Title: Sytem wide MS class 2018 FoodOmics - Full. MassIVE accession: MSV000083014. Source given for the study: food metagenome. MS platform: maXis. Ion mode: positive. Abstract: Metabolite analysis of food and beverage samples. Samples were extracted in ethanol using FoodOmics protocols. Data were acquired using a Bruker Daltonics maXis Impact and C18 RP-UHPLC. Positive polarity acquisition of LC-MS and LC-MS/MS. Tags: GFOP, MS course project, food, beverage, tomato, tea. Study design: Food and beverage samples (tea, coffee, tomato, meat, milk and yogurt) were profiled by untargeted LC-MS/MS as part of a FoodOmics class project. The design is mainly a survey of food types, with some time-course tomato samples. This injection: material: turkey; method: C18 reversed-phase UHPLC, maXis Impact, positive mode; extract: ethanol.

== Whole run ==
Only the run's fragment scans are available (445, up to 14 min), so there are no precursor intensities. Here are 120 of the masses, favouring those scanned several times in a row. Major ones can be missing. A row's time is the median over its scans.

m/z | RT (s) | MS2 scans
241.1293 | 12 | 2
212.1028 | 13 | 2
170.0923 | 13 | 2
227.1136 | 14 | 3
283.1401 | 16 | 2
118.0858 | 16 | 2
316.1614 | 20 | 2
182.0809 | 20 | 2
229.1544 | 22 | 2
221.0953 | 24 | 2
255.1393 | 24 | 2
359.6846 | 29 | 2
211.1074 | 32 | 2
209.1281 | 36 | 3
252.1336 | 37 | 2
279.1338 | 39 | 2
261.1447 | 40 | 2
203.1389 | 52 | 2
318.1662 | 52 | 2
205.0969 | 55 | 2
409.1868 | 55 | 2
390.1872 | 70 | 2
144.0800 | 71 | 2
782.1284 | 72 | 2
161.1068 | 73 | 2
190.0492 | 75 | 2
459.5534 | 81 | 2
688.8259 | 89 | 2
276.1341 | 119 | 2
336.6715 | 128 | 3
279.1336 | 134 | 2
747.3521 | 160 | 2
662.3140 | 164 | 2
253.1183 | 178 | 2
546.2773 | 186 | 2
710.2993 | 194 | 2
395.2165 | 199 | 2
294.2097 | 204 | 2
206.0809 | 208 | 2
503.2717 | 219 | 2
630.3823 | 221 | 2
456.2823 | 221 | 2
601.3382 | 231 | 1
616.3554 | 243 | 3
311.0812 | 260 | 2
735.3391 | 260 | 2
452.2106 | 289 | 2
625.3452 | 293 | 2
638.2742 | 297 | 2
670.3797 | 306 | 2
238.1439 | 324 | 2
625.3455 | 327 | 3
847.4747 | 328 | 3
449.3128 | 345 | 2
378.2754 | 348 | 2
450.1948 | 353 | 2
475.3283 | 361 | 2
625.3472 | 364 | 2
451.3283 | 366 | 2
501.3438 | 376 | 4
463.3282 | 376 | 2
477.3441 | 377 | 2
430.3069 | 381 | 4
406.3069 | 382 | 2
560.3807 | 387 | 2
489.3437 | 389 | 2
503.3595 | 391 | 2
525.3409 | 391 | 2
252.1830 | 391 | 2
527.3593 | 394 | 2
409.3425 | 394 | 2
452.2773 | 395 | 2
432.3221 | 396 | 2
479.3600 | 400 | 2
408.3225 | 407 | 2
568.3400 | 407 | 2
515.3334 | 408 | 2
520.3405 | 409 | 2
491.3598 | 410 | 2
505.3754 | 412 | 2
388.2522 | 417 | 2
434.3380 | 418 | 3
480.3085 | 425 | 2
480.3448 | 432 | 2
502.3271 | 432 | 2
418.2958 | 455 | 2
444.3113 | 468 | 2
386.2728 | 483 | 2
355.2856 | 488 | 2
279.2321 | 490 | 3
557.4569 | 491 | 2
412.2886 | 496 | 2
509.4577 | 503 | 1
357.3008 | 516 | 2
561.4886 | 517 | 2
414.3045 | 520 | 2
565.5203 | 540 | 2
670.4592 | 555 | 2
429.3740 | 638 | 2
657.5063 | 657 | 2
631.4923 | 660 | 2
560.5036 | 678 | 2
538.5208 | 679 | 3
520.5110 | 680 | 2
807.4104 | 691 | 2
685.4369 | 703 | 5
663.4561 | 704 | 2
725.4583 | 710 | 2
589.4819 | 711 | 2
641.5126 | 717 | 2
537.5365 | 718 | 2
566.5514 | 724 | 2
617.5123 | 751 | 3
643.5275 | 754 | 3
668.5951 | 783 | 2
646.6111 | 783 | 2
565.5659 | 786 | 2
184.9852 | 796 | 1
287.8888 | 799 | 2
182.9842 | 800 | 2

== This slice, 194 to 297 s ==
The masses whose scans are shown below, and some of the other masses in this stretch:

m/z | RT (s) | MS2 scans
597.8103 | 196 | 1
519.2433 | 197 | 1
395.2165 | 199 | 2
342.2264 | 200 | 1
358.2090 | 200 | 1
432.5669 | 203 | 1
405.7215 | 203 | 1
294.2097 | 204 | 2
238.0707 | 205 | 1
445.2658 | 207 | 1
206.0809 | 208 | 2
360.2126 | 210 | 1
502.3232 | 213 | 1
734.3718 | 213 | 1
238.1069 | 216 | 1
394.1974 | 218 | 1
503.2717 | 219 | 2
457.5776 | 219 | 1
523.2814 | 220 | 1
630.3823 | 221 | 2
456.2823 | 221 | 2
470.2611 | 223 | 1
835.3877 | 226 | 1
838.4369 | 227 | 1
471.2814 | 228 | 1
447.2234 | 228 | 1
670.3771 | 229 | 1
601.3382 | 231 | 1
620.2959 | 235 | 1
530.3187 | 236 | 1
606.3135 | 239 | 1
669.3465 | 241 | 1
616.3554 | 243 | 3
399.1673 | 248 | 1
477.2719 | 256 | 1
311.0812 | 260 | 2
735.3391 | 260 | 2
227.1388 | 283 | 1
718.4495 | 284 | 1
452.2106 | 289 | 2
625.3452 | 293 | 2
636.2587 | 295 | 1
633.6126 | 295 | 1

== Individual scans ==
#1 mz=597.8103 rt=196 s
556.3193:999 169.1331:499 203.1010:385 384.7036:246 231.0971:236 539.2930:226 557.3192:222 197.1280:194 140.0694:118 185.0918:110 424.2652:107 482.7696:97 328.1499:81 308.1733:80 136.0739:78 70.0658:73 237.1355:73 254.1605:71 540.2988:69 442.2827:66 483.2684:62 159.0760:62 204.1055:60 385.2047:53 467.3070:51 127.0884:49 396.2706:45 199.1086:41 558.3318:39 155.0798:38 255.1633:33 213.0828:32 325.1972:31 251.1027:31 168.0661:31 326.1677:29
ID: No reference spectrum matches. No formula scored well. Fragments with one fitting formula: 159.0760 C6H11N2O3+, 70.0658 C4H8N+.

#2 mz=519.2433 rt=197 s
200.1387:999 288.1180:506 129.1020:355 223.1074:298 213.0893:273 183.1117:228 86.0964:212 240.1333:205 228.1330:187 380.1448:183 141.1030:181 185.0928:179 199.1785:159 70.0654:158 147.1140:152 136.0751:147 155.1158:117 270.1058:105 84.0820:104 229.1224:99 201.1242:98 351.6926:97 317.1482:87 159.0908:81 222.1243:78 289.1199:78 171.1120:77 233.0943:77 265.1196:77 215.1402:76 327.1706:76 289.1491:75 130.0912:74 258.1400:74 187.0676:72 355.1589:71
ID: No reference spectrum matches. No formula scored well. Fragments with one fitting formula: 159.0908 C10H11N2+, 86.0964 C5H12N+, 70.0654 C4H8N+.

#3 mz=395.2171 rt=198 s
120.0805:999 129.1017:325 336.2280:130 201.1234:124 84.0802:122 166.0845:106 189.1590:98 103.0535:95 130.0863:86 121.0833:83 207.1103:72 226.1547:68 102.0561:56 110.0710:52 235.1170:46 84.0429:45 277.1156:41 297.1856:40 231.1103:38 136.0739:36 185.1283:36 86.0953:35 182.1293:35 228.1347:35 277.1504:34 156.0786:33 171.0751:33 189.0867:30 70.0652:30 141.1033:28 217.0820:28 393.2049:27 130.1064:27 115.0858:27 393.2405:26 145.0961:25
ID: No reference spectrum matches. No formula scored well. Fragments with one fitting formula: 130.0863 C6H12NO2+, 120.0805 C8H10N+, 103.0535 C8H7+, 84.0802 C5H10N+.

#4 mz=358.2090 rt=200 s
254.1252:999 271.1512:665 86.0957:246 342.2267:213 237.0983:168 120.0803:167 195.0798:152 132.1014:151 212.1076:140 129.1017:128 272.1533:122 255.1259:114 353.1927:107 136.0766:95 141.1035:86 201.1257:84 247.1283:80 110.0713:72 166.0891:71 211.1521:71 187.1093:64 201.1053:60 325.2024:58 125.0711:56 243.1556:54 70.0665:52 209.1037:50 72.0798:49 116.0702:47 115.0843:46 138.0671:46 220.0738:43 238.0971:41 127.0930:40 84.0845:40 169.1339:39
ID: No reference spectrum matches. No formula scored well. Fragments with one fitting formula: 125.0711 C6H9N2O+, 120.0803 C8H10N+, 86.0957 C5H12N+.

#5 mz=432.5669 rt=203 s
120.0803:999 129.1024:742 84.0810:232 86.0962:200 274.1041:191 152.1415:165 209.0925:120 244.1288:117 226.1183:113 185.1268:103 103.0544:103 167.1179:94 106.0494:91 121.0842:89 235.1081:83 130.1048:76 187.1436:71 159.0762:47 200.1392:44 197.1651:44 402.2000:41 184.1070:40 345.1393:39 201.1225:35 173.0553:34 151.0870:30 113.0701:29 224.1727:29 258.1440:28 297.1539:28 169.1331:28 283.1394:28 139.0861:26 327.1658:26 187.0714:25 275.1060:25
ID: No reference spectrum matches. No formula scored well. Fragments with one fitting formula: 167.1179 C9H15N2O+, 129.1024 C6H13N2O+, 120.0803 C8H10N+, 106.0494 C3H8NO3+, 103.0544 C8H7+, 86.0962 C5H12N+, 84.0810 C5H10N+.

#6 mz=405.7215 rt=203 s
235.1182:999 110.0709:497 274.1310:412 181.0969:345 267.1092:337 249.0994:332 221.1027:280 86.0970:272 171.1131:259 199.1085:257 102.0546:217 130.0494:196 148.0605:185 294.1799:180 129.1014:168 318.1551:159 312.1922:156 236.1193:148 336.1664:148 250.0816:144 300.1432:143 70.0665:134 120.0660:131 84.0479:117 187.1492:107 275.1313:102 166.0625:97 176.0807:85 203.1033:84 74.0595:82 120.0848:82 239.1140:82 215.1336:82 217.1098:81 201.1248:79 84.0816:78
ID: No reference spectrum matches. No formula scored well. Fragments with one fitting formula: 130.0494 C5H8NO3+, 120.0660 C4H10NO3+, 110.0709 C5H8N3+, 102.0546 C4H8NO2+, 86.0970 C5H12N+, 74.0595 C3H8NO+.

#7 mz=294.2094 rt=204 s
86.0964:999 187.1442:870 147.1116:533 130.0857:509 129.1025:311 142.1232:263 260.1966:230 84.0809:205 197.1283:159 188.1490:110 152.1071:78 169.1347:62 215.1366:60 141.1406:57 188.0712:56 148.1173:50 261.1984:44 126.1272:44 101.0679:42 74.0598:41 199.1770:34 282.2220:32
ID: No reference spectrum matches. No formula scored well. Fragments with one fitting formula: 86.0964 C5H12N+, 84.0809 C5H10N+.

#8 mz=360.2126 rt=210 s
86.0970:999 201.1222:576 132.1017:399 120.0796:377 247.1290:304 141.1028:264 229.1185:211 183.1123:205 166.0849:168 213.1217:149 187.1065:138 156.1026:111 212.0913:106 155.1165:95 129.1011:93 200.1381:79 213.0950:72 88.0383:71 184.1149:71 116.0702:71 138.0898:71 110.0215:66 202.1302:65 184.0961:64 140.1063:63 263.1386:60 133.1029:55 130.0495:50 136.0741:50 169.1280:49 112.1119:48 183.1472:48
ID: C16H30N3O6+; most likely C16H29N3O6 as [M+H]+. No structure assigned.
Peak formulas, by exact mass: 263.1386 = C14H19N2O3+ | 247.1290 = C10H19N2O5+ | 229.1185 = C10H17N2O4+ | 213.1217 = C10H17N2O3+ | 212.0913 = C10H14NO4+ | 201.1222 = C9H17N2O3+ | 200.1381 = C9H18N3O2+ | 187.1065 = C8H15N2O3+ | 184.0961 = C9H14NO3+ | 183.1123 = C9H15N2O2+ | 166.0849 = C9H12NO2+ | 155.1165 = C8H15N2O+ | 141.1028 = C7H13N2O+ | 140.1063 = C8H14NO+ | 132.1017 = C6H14NO2+ | 130.0495 = C5H8NO3+ | 129.1011 = C6H13N2O+ | 120.0796 = C8H10N+ | 116.0702 = C5H10NO2+ | 112.1119 = C7H14N+ | 88.0383 = C3H6NO2+ | 86.0970 = C5H12N+
Structure candidates for C16H29N3O6 [M+H]+, most likely first: Ile-Asp-Ile, CCC(C)C(N)C(=O)NC(CC(=O)O)C(=O)NC(C(=O)O)C(C)CC: 13% | Leu-Asp-Ile, CCC(C)C(NC(=O)C(CC(=O)O)NC(=O)C(N)CC(C)C)C(=O)O: 8% | Ile-Asp-Leu, CCC(C)C(N)C(=O)NC(CC(=O)O)C(=O)NC(CC(C)C)C(=O)O: 6% | Leu-Asp-Leu, CC(C)CC(N)C(=O)NC(CC(=O)O)C(=O)NC(CC(C)C)C(=O)O: 6% | something else: 67%

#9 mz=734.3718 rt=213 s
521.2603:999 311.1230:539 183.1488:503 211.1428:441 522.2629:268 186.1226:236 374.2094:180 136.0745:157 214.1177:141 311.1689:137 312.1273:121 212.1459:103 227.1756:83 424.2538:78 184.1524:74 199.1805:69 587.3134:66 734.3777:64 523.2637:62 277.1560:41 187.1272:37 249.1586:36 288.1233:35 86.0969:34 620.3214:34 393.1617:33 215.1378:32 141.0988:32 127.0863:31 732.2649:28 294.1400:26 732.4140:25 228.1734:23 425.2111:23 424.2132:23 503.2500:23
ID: C34H52N7O11+; most likely C34H51N7O11 as [M+H]+. No structure assigned. A better scan would help confirm this.
Peak formulas, by exact mass: 734.3777 = precursor | 587.3134 = C28H47N2O11+ | 227.1756 = C12H23N2O2+ | 214.1177 = C9H16N3O3+ | 211.1428 = C11H19N2O2+ | 199.1805 = C11H23N2O+ | 186.1226 = C8H16N3O2+ | 183.1488 = C10H19N2O+ | 136.0745 = C8H10NO+

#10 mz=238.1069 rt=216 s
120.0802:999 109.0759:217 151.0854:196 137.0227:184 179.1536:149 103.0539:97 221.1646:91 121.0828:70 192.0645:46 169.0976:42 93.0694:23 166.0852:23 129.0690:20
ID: [M+H]+ of C12H15NO4, probably N-lactoyl-phenylalanine, CC(O)C(=O)NC(Cc1ccccc1)C(=O)O. Class: Carboxylic acids and derivatives.
Peak formulas, by exact mass: 192.0645 = C10H10NO3+ | 137.0227 = C7H5O3+ | 120.0802 = C8H10N+ phenylalanine immonium | 103.0539 = C8H7+
Structure candidates for C12H15NO4 [M+H]+, most likely first: N-lactoyl-phenylalanine, CC(O)C(=O)NC(Cc1ccccc1)C(=O)O: 86% | something else: 14%

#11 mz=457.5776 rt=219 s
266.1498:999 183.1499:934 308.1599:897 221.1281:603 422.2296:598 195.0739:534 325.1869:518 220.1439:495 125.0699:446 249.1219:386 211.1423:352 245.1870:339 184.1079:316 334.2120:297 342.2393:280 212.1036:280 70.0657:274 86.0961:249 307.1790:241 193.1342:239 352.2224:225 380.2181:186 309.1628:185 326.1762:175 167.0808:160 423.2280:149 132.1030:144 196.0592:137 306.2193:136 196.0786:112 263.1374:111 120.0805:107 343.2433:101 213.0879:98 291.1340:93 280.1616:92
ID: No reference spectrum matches. No formula scored well. Fragments with one fitting formula: 120.0805 C8H10N+, 86.0961 C5H12N+, 70.0657 C4H8N+.

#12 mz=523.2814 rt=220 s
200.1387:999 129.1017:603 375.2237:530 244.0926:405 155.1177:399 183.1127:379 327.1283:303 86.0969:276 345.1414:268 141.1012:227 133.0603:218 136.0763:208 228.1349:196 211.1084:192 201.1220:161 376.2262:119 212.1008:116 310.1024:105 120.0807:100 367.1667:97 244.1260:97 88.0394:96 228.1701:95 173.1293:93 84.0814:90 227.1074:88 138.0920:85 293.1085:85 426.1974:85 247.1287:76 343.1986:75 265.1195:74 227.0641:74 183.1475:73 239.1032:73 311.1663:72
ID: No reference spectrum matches. No formula scored well. Fragments with one fitting formula: 155.1177 C8H15N2O+, 136.0763 C8H10NO+, 120.0807 C8H10N+, 88.0394 C3H6NO2+, 86.0969 C5H12N+, 84.0814 C5H10N+.

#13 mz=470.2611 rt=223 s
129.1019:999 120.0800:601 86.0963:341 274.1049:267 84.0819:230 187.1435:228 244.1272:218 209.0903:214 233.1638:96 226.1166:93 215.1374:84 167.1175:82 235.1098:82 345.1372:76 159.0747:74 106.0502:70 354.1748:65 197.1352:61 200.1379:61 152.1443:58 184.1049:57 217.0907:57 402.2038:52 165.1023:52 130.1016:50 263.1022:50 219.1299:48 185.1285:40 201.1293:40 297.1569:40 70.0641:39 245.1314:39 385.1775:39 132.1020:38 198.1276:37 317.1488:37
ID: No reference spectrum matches. No formula scored well. Fragments with one fitting formula: 120.0800 C8H10N+, 106.0502 C3H8NO3+, 86.0963 C5H12N+.

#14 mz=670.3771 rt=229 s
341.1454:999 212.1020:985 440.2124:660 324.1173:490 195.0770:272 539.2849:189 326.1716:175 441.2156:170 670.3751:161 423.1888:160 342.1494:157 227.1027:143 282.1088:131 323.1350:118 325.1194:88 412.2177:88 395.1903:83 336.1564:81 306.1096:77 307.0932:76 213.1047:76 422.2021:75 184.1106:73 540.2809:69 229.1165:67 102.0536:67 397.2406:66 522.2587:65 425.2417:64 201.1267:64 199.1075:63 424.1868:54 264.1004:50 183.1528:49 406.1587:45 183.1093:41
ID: Tentative composition C30H52N7O10+.
Peak formulas, by exact mass: 670.3751 = precursor | 440.2124 = C19H30N5O7+ | 406.1587 = C19H24N3O7+ | 324.1173 = C14H18N3O6+ | 323.1350 = C14H19N4O5+ | 306.1096 = C15H12N7O+ | 264.1004 = C17H14NO2+ | 212.1020 = C9H14N3O3+ | 201.1267 = C14H17O+ | 199.1075 = C9H15N2O3+ | 195.0770 = C9H11N2O3+ | 184.1106 = C13H14N+ | 183.1093 = C4H15N4O4+

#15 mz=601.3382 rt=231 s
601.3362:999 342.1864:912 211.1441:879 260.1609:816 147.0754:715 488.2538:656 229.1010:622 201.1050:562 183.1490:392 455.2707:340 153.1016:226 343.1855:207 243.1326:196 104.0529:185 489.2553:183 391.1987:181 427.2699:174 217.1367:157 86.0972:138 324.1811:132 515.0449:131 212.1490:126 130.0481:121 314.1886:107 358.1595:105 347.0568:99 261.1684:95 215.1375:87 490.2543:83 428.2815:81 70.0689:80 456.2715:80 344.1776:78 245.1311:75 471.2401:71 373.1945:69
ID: C27H49N6O7S+; most likely C27H48N6O7S as [M+H]+. No structure assigned. Class: Polypeptides.
Peak formulas, by exact mass: 601.3362 = precursor | 490.2543 = C22H40N3O7S+ | 358.1595 = C15H24N3O7+ | 343.1855 = C16H27N2O6+ | 261.1684 = C13H25O5+ | 260.1609 = C11H22N3O4+ | 243.1326 = C11H19N2O4+ | 217.1367 = C10H21N2OS+ | 215.1375 = C10H19N2O3+ | 211.1441 = C11H19N2O2+ | 201.1050 = C9H17N2OS+ | 183.1490 = C10H19N2O+ | 153.1016 = C8H13N2O+ | 147.0754 = C5H11N2O3+ | 104.0529 = C4H10NS+ | 86.0972 = C5H12N+

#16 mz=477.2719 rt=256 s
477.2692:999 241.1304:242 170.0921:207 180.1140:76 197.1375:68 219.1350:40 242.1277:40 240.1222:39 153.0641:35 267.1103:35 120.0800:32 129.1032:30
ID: Tentative composition C24H37N4O6+. A better scan would help confirm this.
Peak formulas, by exact mass: 477.2692 = precursor | 267.1103 = C13H17NO5+• | 242.1277 = C14H16N3O+ | 241.1304 = C12H19NO4+• | 240.1222 = C12H18NO4+ | 219.1350 = C12H17N3O+• | 180.1140 = C11H16O2+• | 170.0921 = C7H12N3O2+ | 120.0800 = C8H10N+

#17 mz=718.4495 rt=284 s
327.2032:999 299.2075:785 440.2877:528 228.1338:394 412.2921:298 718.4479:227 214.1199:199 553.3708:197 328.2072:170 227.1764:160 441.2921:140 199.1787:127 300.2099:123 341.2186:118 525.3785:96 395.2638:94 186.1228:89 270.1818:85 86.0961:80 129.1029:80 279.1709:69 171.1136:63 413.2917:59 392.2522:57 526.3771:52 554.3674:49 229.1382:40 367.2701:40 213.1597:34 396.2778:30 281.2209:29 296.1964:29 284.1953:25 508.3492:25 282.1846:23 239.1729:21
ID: C36H60N7O8+; most likely C36H59N7O8 as [M+H]+. No structure assigned. Class: Polypeptides.
Peak formulas, by exact mass: 718.4479 = precursor | 392.2522 = C21H34N3O4+ | 341.2186 = C16H29N4O4+ | 299.2075 = C14H27N4O3+ | 279.1709 = C15H23N2O3+ | 228.1338 = C10H18N3O3+ | 186.1228 = C8H16N3O2+ | 129.1029 = C6H13N2O+ | 86.0961 = C5H12N+

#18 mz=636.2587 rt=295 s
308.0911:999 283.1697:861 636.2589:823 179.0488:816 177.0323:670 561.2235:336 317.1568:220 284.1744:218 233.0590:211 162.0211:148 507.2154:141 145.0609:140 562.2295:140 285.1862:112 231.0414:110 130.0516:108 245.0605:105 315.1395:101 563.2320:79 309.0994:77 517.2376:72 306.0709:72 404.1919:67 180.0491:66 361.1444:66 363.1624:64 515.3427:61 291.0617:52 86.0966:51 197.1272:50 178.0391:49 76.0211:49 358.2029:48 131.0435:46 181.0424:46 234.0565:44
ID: Tentative composition C30H42N3O10S+. Class: Carboxylic acids and derivatives.
Peak formulas, by exact mass: 636.2589 = precursor | 563.2320 = C29H39O9S+ | 561.2235 = C28H37N2O8S+ | 517.2376 = C27H37N2O6S+ | 507.2154 = C25H35N2O7S+ | 358.2029 = C18H32NO4S+ | 317.1568 = C19H25O2S+ | 309.0994 = C12H21O7S+ | 306.0709 = C13H12N3O6+ | 291.0617 = C13H11N2O6+ | 283.1697 = C19H23O2+ | 197.1272 = C10H17N2O2+ | 181.0424 = C8H9N2OS+ | 180.0491 = C5H10NO6+ | 162.0211 = C5H8NO3S+ | 145.0609 = C5H9N2O3+ | 130.0516 = C8H6N2+• | 86.0966 = C5H12N+ | 76.0211 = C2H6NS+

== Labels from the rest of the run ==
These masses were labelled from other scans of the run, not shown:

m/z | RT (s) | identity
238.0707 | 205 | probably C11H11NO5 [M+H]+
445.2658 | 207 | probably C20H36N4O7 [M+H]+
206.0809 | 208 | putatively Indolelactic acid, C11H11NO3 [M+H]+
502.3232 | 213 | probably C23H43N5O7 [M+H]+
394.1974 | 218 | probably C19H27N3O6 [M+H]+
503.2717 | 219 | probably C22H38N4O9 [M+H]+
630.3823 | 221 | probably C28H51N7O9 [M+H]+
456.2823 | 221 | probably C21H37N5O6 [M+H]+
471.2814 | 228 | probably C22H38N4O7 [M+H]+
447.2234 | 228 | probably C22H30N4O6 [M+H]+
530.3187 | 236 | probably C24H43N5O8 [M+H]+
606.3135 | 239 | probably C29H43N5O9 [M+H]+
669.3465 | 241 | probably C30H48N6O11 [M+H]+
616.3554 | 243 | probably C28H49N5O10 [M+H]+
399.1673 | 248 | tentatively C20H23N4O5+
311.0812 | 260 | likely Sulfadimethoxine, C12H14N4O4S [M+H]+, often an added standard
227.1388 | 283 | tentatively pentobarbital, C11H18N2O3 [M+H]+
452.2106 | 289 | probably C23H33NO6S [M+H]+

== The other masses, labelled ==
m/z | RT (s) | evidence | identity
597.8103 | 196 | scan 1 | no label
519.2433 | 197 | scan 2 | no label
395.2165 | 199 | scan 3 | no label
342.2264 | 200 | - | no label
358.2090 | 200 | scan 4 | no label
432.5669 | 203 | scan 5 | no label
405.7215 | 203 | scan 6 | no label
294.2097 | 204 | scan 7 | no label
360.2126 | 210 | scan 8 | probably C16H29N3O6 [M+H]+
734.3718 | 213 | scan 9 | probably C34H51N7O11 [M+H]+
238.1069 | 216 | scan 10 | likely N-lactoyl-phenylalanine, C12H15NO4 [M+H]+
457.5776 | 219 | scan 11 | no label
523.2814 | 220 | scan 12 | no label
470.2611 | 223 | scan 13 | no label
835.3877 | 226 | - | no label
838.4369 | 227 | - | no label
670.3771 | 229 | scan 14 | tentatively C30H52N7O10+
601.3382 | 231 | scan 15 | probably C27H48N6O7S [M+H]+
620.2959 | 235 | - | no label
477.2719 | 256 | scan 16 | tentatively C24H37N4O6+
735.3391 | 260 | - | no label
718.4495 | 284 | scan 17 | probably C36H59N7O8 [M+H]+
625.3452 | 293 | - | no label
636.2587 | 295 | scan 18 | tentatively C30H42N3O10S+
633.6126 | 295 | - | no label